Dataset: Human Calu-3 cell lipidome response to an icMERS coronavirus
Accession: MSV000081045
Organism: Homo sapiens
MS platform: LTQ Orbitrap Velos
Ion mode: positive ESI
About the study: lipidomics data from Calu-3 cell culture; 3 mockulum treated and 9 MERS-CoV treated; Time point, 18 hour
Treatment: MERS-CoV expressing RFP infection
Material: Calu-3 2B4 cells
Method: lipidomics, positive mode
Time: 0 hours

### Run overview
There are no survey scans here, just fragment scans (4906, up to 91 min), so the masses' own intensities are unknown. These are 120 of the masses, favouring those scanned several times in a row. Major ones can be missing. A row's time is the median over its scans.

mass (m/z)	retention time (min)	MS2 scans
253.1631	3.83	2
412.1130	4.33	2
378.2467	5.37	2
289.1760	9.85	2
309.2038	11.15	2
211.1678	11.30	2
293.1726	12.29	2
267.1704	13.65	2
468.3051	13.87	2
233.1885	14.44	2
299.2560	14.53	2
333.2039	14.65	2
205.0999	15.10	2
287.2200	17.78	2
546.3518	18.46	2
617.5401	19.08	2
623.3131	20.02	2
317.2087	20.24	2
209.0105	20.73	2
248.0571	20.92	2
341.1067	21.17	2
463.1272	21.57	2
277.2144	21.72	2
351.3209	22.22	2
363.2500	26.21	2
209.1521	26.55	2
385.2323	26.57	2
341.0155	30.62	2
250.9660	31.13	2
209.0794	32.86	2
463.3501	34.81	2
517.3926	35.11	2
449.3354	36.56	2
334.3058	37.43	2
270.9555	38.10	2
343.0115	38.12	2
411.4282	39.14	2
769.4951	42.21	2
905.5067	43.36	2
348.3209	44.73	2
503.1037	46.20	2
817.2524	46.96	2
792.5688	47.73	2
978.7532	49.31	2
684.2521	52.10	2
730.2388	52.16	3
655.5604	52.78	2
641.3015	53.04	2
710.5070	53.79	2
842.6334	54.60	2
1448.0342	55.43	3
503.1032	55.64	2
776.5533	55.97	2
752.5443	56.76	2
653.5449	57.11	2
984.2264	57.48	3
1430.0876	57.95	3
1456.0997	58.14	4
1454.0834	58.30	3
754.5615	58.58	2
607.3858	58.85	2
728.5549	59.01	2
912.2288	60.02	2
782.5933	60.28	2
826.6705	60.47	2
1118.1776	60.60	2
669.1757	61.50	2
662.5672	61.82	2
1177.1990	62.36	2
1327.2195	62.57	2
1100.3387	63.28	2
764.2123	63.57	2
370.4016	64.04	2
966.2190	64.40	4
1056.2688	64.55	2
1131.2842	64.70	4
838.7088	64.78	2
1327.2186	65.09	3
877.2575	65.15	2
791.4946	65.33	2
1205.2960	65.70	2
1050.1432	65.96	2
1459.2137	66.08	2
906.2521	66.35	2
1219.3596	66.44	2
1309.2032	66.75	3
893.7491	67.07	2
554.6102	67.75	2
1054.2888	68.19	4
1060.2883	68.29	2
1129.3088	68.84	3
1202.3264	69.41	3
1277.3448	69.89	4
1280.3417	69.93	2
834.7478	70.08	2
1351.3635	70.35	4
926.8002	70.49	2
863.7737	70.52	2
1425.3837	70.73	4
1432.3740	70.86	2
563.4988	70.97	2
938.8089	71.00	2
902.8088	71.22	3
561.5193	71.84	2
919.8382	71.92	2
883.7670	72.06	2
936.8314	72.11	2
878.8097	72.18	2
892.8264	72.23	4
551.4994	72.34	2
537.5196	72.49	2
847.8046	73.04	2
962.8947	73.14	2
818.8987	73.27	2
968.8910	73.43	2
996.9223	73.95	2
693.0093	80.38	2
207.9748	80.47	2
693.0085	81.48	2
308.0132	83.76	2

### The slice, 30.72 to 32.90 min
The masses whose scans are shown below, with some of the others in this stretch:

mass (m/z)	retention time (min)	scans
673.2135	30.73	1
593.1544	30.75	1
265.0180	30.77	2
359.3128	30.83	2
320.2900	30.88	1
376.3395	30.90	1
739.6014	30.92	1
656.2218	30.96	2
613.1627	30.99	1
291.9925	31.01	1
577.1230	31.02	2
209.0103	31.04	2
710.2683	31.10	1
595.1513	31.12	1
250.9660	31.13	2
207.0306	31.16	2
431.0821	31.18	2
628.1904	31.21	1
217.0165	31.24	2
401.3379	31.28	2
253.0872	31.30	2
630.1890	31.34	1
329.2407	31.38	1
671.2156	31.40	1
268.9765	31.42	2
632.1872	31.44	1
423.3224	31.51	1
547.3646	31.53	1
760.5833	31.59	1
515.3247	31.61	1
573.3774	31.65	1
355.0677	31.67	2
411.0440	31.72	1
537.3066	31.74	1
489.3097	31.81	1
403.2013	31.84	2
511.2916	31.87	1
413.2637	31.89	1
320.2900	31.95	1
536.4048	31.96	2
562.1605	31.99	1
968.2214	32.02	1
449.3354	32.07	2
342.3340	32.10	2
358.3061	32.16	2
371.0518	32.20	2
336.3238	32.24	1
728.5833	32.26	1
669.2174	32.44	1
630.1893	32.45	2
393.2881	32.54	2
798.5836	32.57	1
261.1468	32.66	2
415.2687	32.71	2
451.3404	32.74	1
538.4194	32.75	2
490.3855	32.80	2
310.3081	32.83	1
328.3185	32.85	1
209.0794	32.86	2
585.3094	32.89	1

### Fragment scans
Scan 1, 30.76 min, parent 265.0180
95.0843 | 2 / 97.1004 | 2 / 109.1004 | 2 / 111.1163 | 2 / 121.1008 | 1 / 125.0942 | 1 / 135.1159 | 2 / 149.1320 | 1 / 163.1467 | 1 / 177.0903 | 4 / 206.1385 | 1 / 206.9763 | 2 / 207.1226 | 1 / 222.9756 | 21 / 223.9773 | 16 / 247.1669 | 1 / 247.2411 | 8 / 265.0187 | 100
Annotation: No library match. No confident formula.

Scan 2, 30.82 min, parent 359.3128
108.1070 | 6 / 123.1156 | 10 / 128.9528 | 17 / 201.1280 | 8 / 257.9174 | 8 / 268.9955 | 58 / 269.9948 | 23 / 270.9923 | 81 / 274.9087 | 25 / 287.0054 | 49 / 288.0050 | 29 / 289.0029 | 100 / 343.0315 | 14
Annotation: Ion formula probably C21H43O4+. A better scan would help confirm this.

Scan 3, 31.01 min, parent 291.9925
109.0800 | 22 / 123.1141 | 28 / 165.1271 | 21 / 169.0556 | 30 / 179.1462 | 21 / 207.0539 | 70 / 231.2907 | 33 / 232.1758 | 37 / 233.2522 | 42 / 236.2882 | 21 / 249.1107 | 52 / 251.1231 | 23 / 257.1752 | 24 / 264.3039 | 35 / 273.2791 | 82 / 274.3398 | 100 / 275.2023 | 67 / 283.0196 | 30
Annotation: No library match. No confident formula.

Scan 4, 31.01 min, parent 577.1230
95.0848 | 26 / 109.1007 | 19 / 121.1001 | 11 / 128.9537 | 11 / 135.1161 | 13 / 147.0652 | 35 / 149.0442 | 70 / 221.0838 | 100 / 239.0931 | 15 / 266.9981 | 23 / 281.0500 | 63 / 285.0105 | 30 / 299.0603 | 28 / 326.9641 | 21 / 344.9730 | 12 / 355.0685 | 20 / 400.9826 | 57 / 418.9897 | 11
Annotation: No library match. No confident formula. By mass alone: 149.0442 C5H9O5+, 135.1161 C10H15+, 121.1001 C9H13+, 109.1007 C8H13+, 95.0848 C7H11+.

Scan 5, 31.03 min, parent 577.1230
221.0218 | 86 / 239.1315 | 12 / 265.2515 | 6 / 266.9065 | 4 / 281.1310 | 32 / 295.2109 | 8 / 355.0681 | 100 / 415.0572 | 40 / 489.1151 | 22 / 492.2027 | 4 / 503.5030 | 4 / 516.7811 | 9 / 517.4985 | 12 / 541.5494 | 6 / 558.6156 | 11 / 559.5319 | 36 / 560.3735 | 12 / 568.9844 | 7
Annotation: Likely siloxane background ion. A better scan would help confirm this. Confidence 0.93.

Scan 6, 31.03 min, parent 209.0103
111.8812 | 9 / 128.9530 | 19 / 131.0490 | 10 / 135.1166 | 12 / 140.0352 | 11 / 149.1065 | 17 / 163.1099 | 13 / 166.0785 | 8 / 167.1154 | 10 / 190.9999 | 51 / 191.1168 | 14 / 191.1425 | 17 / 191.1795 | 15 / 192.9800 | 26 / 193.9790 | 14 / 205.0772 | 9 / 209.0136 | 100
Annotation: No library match. No confident formula. Precursor loses H2O to 190.9999.

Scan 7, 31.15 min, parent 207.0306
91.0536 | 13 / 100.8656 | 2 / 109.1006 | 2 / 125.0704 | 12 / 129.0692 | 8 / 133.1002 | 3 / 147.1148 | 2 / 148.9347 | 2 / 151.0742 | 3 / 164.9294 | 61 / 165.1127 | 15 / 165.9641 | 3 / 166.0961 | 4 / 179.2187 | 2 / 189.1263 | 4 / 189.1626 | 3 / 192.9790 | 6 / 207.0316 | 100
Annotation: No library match. No confident formula. By mass alone: 91.0536 C7H7+.

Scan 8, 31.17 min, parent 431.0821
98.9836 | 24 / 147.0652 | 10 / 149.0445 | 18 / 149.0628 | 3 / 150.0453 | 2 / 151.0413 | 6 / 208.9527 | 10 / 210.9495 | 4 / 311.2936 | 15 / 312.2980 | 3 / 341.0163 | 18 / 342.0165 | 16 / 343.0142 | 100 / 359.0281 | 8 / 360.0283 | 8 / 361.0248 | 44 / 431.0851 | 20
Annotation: Likely metal adduct ion. Confidence 0.54.

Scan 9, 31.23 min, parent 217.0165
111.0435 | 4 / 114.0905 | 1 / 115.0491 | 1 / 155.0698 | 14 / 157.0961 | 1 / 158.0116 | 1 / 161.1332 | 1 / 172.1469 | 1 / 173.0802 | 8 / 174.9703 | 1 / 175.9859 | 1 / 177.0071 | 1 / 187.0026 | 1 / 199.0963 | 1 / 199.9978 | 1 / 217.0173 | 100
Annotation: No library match. No confident formula. By mass alone: 111.0435 C6H7O2+.

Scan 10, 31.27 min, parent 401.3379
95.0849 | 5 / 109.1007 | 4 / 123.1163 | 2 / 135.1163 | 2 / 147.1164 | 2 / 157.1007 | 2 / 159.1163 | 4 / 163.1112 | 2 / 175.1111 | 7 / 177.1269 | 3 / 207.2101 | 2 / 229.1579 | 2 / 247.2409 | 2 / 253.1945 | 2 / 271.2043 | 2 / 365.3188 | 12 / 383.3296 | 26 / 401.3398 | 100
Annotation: Composition C27H45O2+; not identified further. Confidence 1.00.
Peak assignments: 95.0849: C7H11+; 109.1007: C8H13+; 123.1163: C9H15+; 135.1163: C10H15+; 147.1164: C11H15+; 157.1007: C12H13+; 159.1163: C12H15+; 163.1112: C11H15O+; 175.1111: C12H15O+; 177.1269: C12H17O+; 207.2101: C15H27+; 229.1579: C16H21O+; 247.2409: C18H31+; 271.2043: C19H27O+; 365.3188: C27H41+ (loss of 2 H2O); 383.3296: C27H43O+ (loss of H2O); 401.3398: C27H45O2+ precursor

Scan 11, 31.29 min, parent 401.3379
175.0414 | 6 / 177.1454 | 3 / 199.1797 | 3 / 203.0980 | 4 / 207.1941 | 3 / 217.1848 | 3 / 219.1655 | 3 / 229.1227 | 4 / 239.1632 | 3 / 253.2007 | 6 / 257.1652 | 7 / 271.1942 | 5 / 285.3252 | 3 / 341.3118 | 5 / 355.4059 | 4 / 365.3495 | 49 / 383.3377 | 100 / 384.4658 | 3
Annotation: Ion formula probably C27H45O2+. A better scan would help confirm this. Some main peaks are unassigned, so the spectrum may be mixed.

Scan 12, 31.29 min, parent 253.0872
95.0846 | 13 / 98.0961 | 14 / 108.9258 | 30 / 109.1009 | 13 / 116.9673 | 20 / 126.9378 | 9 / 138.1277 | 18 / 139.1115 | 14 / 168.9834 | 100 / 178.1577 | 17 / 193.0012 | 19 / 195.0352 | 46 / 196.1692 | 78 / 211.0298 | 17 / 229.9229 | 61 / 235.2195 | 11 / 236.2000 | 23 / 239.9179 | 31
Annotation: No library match. No confident formula. By mass alone: 139.1115 C9H15O+, 109.1009 C8H13+, 95.0846 C7H11+.

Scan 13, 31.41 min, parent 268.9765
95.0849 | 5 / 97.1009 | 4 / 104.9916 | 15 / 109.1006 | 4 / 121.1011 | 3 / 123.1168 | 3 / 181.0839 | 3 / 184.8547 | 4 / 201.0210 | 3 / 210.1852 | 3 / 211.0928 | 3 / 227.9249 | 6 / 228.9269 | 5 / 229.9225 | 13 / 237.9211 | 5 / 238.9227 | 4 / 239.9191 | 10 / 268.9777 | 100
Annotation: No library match. No confident formula.

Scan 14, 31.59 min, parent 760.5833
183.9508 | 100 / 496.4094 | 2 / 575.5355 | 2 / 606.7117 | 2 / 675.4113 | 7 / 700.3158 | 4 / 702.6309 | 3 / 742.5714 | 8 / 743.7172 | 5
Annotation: Ion formula probably C42H83NO8P+. A better scan would help confirm this. Some main peaks are unassigned, so the spectrum may be mixed.

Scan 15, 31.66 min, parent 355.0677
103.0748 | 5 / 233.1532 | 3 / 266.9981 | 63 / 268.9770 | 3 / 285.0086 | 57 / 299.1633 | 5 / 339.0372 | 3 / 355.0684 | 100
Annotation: Likely siloxane background ion. Confidence 0.95.

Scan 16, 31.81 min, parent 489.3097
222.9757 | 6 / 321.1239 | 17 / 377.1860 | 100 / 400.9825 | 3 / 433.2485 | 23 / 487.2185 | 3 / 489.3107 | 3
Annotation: C29H46O4P+; most likely C29H45O4P as [M+H]+. No structure assigned. Confidence 0.92.
Candidates for C29H45O4P [M+H]+, with the chance of each: bis(2,4-ditert-butylphenyl) methyl phosphate, COP(=O)(Oc1ccc(C(C)(C)C)cc1C(C)(C)C)Oc1ccc(C(C)(C)C)cc1C(C)(C)C: 0.37; something else: 0.63
Peak assignments: 321.1239: C17H22O4P+; 377.1860: C21H30O4P+; 433.2485: C25H38O4P+ (loss of C4H8); 489.3107: C29H46O4P+ precursor

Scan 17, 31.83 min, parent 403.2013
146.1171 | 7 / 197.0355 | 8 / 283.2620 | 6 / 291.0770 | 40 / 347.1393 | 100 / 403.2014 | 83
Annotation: Ion formula probably C23H32O4P+. Confidence 0.60.
Candidates for C23H31O4P [M+H]+, with the chance of each: Cc1cc2c(c(C(C)(C)C)c1)OP(=O)(O)Oc1c(cc(C)cc1C(C)(C)C)C2: 0.27; something else: 0.73
Peak assignments: 197.0355: C9H10O3P+; 291.0770: C15H16O4P+; 347.1393: C19H24O4P+ (loss of C4H8); 403.2014: C23H32O4P+ precursor

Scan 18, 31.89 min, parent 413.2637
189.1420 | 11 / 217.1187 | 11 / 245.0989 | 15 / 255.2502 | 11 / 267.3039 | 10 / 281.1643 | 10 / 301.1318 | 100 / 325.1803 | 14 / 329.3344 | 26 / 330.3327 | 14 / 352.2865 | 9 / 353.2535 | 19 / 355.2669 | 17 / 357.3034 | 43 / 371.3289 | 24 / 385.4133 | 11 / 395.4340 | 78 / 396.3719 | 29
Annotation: Composition C24H38NaO4+; not identified further. A better scan would help confirm this.

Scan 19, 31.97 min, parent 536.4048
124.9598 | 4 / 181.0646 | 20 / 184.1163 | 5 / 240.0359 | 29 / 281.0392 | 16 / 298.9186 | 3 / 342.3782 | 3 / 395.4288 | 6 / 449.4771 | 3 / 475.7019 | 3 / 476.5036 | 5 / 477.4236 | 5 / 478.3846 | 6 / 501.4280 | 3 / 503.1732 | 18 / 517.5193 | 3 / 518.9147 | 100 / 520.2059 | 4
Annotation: Composition C28H59NO6P+; not identified further. A better scan would help confirm this.

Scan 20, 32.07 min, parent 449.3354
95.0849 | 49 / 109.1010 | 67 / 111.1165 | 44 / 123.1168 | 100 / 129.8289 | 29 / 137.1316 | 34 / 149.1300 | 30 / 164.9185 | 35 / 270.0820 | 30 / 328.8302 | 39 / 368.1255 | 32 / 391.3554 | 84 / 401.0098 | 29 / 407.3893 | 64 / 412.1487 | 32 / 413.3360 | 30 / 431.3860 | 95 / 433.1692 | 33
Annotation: Ion formula probably C26H45N2O4+. A better scan would help confirm this.

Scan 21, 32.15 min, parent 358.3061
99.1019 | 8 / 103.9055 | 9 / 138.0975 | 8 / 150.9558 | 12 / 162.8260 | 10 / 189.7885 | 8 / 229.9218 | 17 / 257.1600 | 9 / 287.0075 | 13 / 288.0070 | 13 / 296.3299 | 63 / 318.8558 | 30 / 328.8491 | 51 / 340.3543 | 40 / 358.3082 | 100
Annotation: Composition C22H41NNaO+; not identified further. Another ion of the same compound would help confirm this.

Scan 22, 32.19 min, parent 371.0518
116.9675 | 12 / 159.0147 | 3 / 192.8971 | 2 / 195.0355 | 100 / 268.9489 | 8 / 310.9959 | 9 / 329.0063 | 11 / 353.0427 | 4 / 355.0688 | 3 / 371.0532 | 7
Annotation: Likely metal adduct ion. A better scan would help confirm this. Confidence 0.76.

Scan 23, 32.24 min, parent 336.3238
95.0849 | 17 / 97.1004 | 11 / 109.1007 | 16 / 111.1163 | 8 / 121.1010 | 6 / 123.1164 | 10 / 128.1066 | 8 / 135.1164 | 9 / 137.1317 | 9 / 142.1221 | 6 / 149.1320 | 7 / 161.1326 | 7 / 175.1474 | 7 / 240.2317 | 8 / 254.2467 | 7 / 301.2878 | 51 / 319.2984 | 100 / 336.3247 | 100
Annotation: Composition C22H42NO+; not identified further. Confidence 0.99.
Peak assignments: 95.0849: C7H11+; 97.1004: C7H13+; 109.1007: C8H13+; 111.1163: C8H15+; 121.1010: C9H13+; 123.1164: C9H15+; 128.1066: C7H14NO+; 135.1164: C10H15+; 137.1317: C10H17+; 142.1221: C8H16NO+; 149.1320: C11H17+; 161.1326: C12H17+; 175.1474: C13H19+; 240.2317: C15H30NO+ (loss of C7H12); 254.2467: C16H32NO+ (loss of C6H10); 301.2878: C22H37+ (loss of H2O + NH3); 319.2984: C22H39O+ (loss of NH3); 336.3247: C22H42NO+ precursor

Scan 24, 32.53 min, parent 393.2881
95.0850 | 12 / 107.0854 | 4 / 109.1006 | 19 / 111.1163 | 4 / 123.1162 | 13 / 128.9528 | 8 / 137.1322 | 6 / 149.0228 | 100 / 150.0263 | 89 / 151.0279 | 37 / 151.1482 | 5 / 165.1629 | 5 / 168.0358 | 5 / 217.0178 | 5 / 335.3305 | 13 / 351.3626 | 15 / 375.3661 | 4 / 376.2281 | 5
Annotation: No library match. No confident formula. By mass alone: 137.1322 C10H17+, 123.1162 C9H15+, 109.1006 C8H13+, 95.0850 C7H11+.

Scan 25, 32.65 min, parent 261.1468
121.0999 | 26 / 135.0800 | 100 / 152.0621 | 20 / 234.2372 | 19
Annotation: Ion formula probably C16H21O3+. Confidence 0.83.
Candidates for C16H20O3 [M+H]+, with the chance of each: COc1ccc(CC2(C)C(=O)CCCC2=O)cc1C: 0.12; something else: 0.88
Peak assignments: 121.0999: C9H13+; 135.0800: C9H11O+

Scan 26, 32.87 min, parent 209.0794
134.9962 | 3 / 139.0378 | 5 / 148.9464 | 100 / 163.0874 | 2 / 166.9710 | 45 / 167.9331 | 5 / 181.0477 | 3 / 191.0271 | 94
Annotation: Ion formula probably C11H13O4+. A better scan would help confirm this. Some main peaks are unassigned, so the spectrum may be mixed.

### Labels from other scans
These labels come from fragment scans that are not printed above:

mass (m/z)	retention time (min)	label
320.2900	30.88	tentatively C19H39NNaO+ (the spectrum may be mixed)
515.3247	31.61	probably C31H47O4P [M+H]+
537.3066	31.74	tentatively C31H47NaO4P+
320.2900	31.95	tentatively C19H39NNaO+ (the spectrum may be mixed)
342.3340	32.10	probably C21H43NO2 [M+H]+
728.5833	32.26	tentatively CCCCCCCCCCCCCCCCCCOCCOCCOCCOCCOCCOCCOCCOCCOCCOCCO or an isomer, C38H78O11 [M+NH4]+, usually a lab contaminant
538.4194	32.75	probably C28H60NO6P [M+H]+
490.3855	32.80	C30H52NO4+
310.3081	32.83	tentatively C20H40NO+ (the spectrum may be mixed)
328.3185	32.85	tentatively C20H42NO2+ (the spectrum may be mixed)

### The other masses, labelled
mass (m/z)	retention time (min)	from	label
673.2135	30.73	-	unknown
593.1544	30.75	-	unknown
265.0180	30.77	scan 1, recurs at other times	unknown (perhaps background, or a peak's tail)
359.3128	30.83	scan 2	tentatively C21H43O4+
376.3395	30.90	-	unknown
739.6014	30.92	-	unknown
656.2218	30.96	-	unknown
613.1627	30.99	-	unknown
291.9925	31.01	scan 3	unknown
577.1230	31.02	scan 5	probably a siloxane background ion
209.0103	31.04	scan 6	unknown
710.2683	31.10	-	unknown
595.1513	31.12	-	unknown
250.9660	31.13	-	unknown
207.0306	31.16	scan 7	unknown
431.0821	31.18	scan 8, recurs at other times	probably a metal adduct ion (perhaps background, or a peak's tail)
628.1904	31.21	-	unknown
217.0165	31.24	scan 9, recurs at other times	unknown (perhaps background, or a peak's tail)
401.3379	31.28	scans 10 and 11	C27H45O2+
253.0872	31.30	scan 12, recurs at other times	unknown (perhaps background, or a peak's tail)
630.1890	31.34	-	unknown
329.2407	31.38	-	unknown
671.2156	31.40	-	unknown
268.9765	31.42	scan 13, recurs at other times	unknown (perhaps background, or a peak's tail)
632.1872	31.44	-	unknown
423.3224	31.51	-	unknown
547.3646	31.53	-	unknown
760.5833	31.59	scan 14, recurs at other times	tentatively C42H83NO8P+ (the spectrum may be mixed) (perhaps background, or a peak's tail)
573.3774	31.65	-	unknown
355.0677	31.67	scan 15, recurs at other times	probably a siloxane background ion (perhaps background, or a peak's tail)
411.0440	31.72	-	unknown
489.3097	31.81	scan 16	probably C29H45O4P [M+H]+
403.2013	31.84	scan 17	tentatively C23H32O4P+
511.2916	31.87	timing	probably [M+Na]+ of the molecule that gives 489.3097 (C29H45O4P)
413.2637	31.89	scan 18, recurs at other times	probably C24H38NaO4+ (perhaps background, or a peak's tail)
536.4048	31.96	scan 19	probably C28H59NO6P+
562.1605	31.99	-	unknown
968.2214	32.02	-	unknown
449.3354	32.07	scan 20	tentatively C26H45N2O4+
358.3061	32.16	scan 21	probably C22H41NNaO+
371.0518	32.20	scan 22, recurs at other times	probably a metal adduct ion (perhaps background, or a peak's tail)
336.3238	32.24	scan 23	C22H42NO+
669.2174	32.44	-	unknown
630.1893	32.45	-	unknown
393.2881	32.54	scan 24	unknown
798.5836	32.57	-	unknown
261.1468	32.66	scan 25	tentatively C16H21O3+
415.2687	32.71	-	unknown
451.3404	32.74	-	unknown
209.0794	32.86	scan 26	tentatively C11H13O4+ (the spectrum may be mixed)
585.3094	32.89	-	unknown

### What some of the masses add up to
- At 31.81 min, 2 masses probably come from one molecule, C29H45O4P: 489.3097 [M+H]+ and 511.2916 [M+Na]+.